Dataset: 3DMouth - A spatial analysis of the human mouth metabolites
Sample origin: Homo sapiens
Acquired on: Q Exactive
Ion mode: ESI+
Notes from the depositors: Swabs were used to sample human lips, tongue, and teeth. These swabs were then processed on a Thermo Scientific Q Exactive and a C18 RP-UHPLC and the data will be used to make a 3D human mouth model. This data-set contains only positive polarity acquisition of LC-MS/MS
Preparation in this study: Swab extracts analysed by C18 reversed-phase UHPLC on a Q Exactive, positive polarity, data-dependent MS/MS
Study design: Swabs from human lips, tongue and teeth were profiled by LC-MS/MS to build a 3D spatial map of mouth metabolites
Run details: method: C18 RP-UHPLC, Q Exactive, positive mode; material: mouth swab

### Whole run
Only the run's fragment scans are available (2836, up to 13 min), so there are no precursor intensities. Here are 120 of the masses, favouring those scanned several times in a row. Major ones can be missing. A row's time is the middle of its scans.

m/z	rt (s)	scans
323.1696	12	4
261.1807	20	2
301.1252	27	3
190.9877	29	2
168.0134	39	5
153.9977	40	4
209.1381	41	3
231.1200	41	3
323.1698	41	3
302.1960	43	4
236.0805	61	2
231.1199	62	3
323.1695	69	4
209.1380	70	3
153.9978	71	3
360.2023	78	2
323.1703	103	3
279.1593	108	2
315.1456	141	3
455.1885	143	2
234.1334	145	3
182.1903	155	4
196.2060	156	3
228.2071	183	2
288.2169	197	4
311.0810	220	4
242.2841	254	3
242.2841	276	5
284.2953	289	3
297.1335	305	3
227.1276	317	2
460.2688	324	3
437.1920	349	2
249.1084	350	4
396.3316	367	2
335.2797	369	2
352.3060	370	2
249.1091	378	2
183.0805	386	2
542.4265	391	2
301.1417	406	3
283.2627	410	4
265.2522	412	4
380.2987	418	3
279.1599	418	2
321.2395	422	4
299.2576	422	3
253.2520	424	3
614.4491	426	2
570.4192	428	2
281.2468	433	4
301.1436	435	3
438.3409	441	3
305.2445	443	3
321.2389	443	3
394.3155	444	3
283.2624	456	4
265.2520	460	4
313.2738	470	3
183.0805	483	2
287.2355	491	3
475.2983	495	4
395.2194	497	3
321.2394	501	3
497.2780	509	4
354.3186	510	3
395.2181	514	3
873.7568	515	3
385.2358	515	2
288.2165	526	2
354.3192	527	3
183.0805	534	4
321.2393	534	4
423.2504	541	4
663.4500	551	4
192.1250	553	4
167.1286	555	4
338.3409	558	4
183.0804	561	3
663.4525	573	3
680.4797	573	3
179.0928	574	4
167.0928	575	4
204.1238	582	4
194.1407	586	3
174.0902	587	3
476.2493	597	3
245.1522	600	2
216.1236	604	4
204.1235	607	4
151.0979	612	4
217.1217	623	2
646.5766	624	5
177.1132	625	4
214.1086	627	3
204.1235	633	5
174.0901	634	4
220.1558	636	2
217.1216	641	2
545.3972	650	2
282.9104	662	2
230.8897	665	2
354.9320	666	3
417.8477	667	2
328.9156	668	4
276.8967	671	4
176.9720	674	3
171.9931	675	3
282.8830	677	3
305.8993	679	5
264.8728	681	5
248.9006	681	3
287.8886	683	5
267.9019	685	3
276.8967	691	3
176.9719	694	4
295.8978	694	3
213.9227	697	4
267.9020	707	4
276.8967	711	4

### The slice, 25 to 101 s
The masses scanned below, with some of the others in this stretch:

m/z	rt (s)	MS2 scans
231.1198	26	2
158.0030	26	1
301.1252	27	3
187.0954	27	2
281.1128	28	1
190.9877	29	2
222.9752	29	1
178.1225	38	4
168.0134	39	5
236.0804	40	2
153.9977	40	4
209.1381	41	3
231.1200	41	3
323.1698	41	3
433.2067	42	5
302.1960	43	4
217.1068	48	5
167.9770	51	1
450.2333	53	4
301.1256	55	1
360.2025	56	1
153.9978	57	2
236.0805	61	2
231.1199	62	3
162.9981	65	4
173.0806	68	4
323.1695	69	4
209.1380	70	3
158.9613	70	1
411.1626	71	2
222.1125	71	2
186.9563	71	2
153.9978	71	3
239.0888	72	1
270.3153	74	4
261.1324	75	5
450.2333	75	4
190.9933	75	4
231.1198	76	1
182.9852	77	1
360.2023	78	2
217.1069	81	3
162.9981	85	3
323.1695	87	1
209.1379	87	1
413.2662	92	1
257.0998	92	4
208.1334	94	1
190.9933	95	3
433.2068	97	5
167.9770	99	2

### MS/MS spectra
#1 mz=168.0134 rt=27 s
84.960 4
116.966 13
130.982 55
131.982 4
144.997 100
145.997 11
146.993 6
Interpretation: Reads as inorganic or metal-containing ion. This scan alone may not settle the call.

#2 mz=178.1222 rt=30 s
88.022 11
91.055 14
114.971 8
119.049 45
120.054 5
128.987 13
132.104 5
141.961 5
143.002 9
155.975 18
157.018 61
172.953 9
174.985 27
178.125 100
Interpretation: Mass differences fit C3H9N to 119.049. Best ion formula, uncertain: C11H16NO+. This scan alone may not settle the call.

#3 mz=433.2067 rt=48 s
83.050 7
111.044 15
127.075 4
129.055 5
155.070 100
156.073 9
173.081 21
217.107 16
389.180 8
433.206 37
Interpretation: [M+H]+ of C20H32O10; best candidate, uncertain: 1,4,7,14,17,20-hexaoxacyclohexacosane-8,13,21,26-tetrone, O=C1CCCCC(=O)OCCOCCOC(=O)CCCCC(=O)OCCOCCO1.
Candidates for C20H32O10 [M+H]+, with the chance of each:
  1,4,7,14,17,20-hexaoxacyclohexacosane-8,13,21,26-tetrone, O=C1CCCCC(=O)OCCOCCOC(=O)CCCCC(=O)OCCOCCO1 (67%)
  something else (33%)

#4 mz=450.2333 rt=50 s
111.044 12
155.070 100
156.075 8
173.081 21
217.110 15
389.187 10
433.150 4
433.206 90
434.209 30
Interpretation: Mass differences fit NH3 to 433.206. [M+NH4]+ of C20H32O10, probably 1,4,7,14,17,20-hexaoxacyclohexacosane-8,13,21,26-tetrone, O=C1CCCCC(=O)OCCOCCOC(=O)CCCCC(=O)OCCOCCO1.
Candidates for C20H32O10 [M+NH4]+, with the chance of each:
  1,4,7,14,17,20-hexaoxacyclohexacosane-8,13,21,26-tetrone, O=C1CCCCC(=O)OCCOCCOC(=O)CCCCC(=O)OCCOCCO1 (74%)
  something else (26%)

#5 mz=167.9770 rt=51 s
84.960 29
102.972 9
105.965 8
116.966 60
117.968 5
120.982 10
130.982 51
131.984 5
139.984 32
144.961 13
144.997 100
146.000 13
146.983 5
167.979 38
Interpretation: Reads as inorganic or metal-containing ion.

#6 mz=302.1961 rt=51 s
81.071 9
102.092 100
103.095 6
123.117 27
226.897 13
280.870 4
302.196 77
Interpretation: [M+H]+ of C15H27NO5; best candidate, uncertain: CC1(C)CC(OC(=O)CCC(=O)O)CC(C)(C)N1CCO.
Candidates for C15H27NO5 [M+H]+, with the chance of each:
  CC1(C)CC(OC(=O)CCC(=O)O)CC(C)(C)N1CCO (65%)
  CC1(C)CC(O)CC(C)(C)N1CCOC(=O)CCC(=O)O (5%)
  CCON1C(C)(C)CC(OC(=O)CCC(=O)O)CC1(C)C (4%)
  CC(O)N1C(C)(C)CC(OC(=O)CCC(=O)O)CC1(C)C (3%)
  something else (23%)

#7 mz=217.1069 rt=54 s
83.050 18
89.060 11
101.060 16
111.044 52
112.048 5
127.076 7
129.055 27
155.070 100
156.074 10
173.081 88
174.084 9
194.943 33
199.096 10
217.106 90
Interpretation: Best ion formula, uncertain: C10H17O5+.

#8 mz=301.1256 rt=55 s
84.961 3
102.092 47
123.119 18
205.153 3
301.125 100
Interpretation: C13H18N4NaO3+; most likely C13H18N4O3 as [M+Na]+. No structure assigned. Another ion of the same compound would help confirm this.

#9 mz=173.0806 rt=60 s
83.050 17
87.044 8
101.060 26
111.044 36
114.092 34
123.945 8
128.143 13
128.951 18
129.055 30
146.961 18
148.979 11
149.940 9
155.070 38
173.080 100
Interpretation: Mass differences fit H2O to 155.070. Best ion formula, uncertain: C8H13O4+.

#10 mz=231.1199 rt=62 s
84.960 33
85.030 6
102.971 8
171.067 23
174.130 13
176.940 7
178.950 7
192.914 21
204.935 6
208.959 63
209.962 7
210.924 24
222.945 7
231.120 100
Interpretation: Best ion formula, uncertain: C9H20NaO5+. This scan alone may not settle the call. Much of the strong signal is not assigned to this ion.

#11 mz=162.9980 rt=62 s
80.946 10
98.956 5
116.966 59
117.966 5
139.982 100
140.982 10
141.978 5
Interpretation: Reads as inorganic or metal-containing ion.

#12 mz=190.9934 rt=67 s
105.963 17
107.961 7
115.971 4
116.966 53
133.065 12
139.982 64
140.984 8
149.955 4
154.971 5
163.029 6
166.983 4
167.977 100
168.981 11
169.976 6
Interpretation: Reads as inorganic or metal-containing ion.

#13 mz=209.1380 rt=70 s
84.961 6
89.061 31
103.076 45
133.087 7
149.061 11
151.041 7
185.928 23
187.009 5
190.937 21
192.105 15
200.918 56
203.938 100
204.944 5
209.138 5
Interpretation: Composition C9H21O5+; not identified further. Much of the strong signal is not assigned to this ion.

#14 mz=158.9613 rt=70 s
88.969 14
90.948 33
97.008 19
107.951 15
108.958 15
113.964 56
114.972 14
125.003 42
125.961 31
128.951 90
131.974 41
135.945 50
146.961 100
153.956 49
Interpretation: Reads as salt cluster ion.

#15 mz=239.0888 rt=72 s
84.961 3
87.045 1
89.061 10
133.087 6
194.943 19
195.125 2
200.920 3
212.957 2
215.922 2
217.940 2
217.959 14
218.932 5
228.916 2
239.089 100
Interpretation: Best ion formula, uncertain: C10H16NaO5+. Another ion of the same compound would help confirm this.

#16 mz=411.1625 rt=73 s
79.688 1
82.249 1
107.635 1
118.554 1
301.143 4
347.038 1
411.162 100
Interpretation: Best ion formula, uncertain: C18H28NaO9+. Another ion of the same compound would help confirm this.

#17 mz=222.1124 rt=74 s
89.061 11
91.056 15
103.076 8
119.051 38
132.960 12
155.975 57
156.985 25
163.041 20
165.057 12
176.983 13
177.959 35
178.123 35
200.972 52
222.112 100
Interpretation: Mass differences fit CO2 to 178.123, C3H9N to 163.041. Assigned ions: 178.123 C11H16NO+, 163.041 C9H7O3+, 119.051 C8H7O+. Composition C12H16NO3+; not identified further.

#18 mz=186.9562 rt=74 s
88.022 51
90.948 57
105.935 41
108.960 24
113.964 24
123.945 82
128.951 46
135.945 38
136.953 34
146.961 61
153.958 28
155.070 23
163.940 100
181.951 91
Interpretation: Reads as inorganic or metal-containing ion.

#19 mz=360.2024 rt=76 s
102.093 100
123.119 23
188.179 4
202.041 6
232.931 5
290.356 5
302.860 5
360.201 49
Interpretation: C17H30NO7+; most likely C17H29NO7 as [M+H]+. No structure assigned. This scan alone may not settle the call.
Candidates for C17H29NO7 [M+H]+, with the chance of each:
  CC1(C)CC(OC(=O)CC(CC(=O)O)C(=O)O)CC(C)(C)N1CCO (in silico) (11%)
  something else (89%)

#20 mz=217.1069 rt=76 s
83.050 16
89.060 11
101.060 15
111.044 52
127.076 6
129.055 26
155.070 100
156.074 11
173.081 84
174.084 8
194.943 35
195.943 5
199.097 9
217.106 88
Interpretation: Assigned product ions: 173.081 C8H13O4+, 155.070 C8H11O3+, 129.055 C6H9O3+, 111.044 C6H7O2+. Best ion formula, uncertain: C10H17O5+.

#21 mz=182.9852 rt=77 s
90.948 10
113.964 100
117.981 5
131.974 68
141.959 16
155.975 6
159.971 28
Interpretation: Reads as inorganic or metal-containing ion.

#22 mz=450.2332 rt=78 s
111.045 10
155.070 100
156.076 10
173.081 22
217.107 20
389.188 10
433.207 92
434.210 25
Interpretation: Mass differences fit NH3 to 433.207. [M+NH4]+ of C20H32O10, probably 1,4,7,14,17,20-hexaoxacyclohexacosane-8,13,21,26-tetrone, O=C1CCCCC(=O)OCCOCCOC(=O)CCCCC(=O)OCCOCCO1.
Candidates for C20H32O10 [M+NH4]+, with the chance of each:
  1,4,7,14,17,20-hexaoxacyclohexacosane-8,13,21,26-tetrone, O=C1CCCCC(=O)OCCOCCOC(=O)CCCCC(=O)OCCOCCO1 (74%)
  something else (26%)

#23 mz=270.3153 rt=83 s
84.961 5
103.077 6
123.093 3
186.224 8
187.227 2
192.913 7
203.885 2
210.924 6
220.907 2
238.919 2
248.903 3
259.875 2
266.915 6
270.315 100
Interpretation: Best ion formula, uncertain: C18H40N+.

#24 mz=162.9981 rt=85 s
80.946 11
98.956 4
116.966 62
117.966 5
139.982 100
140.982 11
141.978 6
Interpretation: Reads as inorganic or metal-containing ion.

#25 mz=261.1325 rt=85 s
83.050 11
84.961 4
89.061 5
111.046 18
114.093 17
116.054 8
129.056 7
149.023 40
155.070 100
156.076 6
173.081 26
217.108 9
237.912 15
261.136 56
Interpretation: Probably not a sample metabolite as such: magnesium adduct ion, MgC12H19N3O2+.

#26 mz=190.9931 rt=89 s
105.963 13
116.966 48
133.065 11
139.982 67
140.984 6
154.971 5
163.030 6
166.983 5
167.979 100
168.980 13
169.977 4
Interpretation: Reads as inorganic or metal-containing ion.

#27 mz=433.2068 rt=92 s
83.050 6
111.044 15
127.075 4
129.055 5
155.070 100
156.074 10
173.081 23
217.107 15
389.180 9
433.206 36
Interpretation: [M+H]+ of C20H32O10; best candidate, uncertain: 1,4,7,14,17,20-hexaoxacyclohexacosane-8,13,21,26-tetrone, O=C1CCCCC(=O)OCCOCCOC(=O)CCCCC(=O)OCCOCCO1.
Candidates for C20H32O10 [M+H]+, with the chance of each:
  1,4,7,14,17,20-hexaoxacyclohexacosane-8,13,21,26-tetrone, O=C1CCCCC(=O)OCCOCCOC(=O)CCCCC(=O)OCCOCCO1 (67%)
  something else (33%)

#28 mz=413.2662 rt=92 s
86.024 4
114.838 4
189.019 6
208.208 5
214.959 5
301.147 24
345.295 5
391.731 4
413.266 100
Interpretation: Best ion formula, uncertain: C24H38NaO4+.

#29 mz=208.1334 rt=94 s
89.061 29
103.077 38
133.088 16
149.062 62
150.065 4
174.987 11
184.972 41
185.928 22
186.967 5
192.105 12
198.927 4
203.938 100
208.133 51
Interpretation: Mass differences fit C3H9N to 149.062. Best ion formula, uncertain: C12H18NO2+.

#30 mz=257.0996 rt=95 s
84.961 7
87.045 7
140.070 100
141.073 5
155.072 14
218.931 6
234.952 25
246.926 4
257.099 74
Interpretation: Composition C10H18NaO6+; not identified further. Another ion of the same compound would help confirm this. Much of the strong signal is not assigned to this ion.

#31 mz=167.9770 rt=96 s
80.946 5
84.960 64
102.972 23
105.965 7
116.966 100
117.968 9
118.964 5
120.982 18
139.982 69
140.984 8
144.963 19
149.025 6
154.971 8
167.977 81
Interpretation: Reads as inorganic or metal-containing ion.

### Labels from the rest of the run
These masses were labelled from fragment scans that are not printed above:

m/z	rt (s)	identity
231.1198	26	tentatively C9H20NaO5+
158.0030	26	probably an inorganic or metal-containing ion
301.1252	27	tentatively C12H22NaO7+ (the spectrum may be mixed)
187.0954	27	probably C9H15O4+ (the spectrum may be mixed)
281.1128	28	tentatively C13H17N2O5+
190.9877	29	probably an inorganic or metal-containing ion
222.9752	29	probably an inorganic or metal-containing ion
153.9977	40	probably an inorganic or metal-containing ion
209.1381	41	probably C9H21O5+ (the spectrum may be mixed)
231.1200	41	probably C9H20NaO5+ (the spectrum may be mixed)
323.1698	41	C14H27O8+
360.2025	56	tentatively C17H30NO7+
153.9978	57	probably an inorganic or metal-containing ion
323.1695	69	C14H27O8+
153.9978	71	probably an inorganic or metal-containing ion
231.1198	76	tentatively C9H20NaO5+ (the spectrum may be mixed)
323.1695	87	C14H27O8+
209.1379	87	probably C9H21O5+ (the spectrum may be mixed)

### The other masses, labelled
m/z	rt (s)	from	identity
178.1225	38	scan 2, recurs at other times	tentatively C11H16NO+ (perhaps background, or a peak's tail)
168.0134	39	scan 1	probably an inorganic or metal-containing ion
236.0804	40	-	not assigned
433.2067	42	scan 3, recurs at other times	tentatively 1,4,7,14,17,20-hexaoxacyclohexacosane-8,13,21,26-tetrone, C20H32O10 [M+H]+, usually a lab contaminant (perhaps background, or a peak's tail)
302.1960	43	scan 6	tentatively CC1(C)CC(OC(=O)CCC(=O)O)CC(C)(C)N1CCO, C15H27NO5 [M+H]+, usually a lab contaminant
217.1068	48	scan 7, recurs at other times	tentatively C10H17O5+ (perhaps background, or a peak's tail)
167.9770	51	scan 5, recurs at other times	probably an inorganic or metal-containing ion (perhaps background, or a peak's tail)
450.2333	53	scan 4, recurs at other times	likely 1,4,7,14,17,20-hexaoxacyclohexacosane-8,13,21,26-tetrone, C20H32O10 [M+NH4]+, usually a lab contaminant (perhaps background, or a peak's tail)
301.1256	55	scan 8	probably C13H18N4O3 [M+Na]+
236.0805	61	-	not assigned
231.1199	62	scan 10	tentatively C9H20NaO5+ (the spectrum may be mixed)
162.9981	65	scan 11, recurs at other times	probably an inorganic or metal-containing ion (perhaps background, or a peak's tail)
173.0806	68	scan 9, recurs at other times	tentatively C8H13O4+ (perhaps background, or a peak's tail)
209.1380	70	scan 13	probably C9H21O5+ (the spectrum may be mixed)
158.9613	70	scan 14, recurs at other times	probably a salt cluster ion (perhaps background, or a peak's tail)
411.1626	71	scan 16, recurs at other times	tentatively C18H28NaO9+ (perhaps background, or a peak's tail)
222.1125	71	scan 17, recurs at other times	probably C12H16NO3+ (perhaps background, or a peak's tail)
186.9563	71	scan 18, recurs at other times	probably an inorganic or metal-containing ion (perhaps background, or a peak's tail)
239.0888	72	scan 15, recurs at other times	tentatively C10H16NaO5+ (perhaps background, or a peak's tail)
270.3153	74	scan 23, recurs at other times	tentatively C18H40N+ (perhaps background, or a peak's tail)
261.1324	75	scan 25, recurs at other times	probably a magnesium adduct ion (perhaps background, or a peak's tail)
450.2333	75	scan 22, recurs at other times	likely 1,4,7,14,17,20-hexaoxacyclohexacosane-8,13,21,26-tetrone, C20H32O10 [M+NH4]+, usually a lab contaminant (perhaps background, or a peak's tail)
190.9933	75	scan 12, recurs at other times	probably an inorganic or metal-containing ion (perhaps background, or a peak's tail)
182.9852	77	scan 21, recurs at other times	probably an inorganic or metal-containing ion (perhaps background, or a peak's tail)
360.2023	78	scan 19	probably C17H29NO7 [M+H]+
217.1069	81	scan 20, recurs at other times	tentatively C10H17O5+ (perhaps background, or a peak's tail)
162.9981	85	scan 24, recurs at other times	probably an inorganic or metal-containing ion (perhaps background, or a peak's tail)
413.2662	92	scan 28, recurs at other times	tentatively C24H38NaO4+ (perhaps background, or a peak's tail)
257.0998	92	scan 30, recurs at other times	probably C10H18NaO6+ (the spectrum may be mixed) (perhaps background, or a peak's tail)
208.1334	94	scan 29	tentatively C12H18NO2+
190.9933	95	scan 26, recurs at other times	probably an inorganic or metal-containing ion (perhaps background, or a peak's tail)
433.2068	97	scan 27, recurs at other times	tentatively 1,4,7,14,17,20-hexaoxacyclohexacosane-8,13,21,26-tetrone, C20H32O10 [M+H]+, usually a lab contaminant (perhaps background, or a peak's tail)
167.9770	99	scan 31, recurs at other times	probably an inorganic or metal-containing ion (perhaps background, or a peak's tail)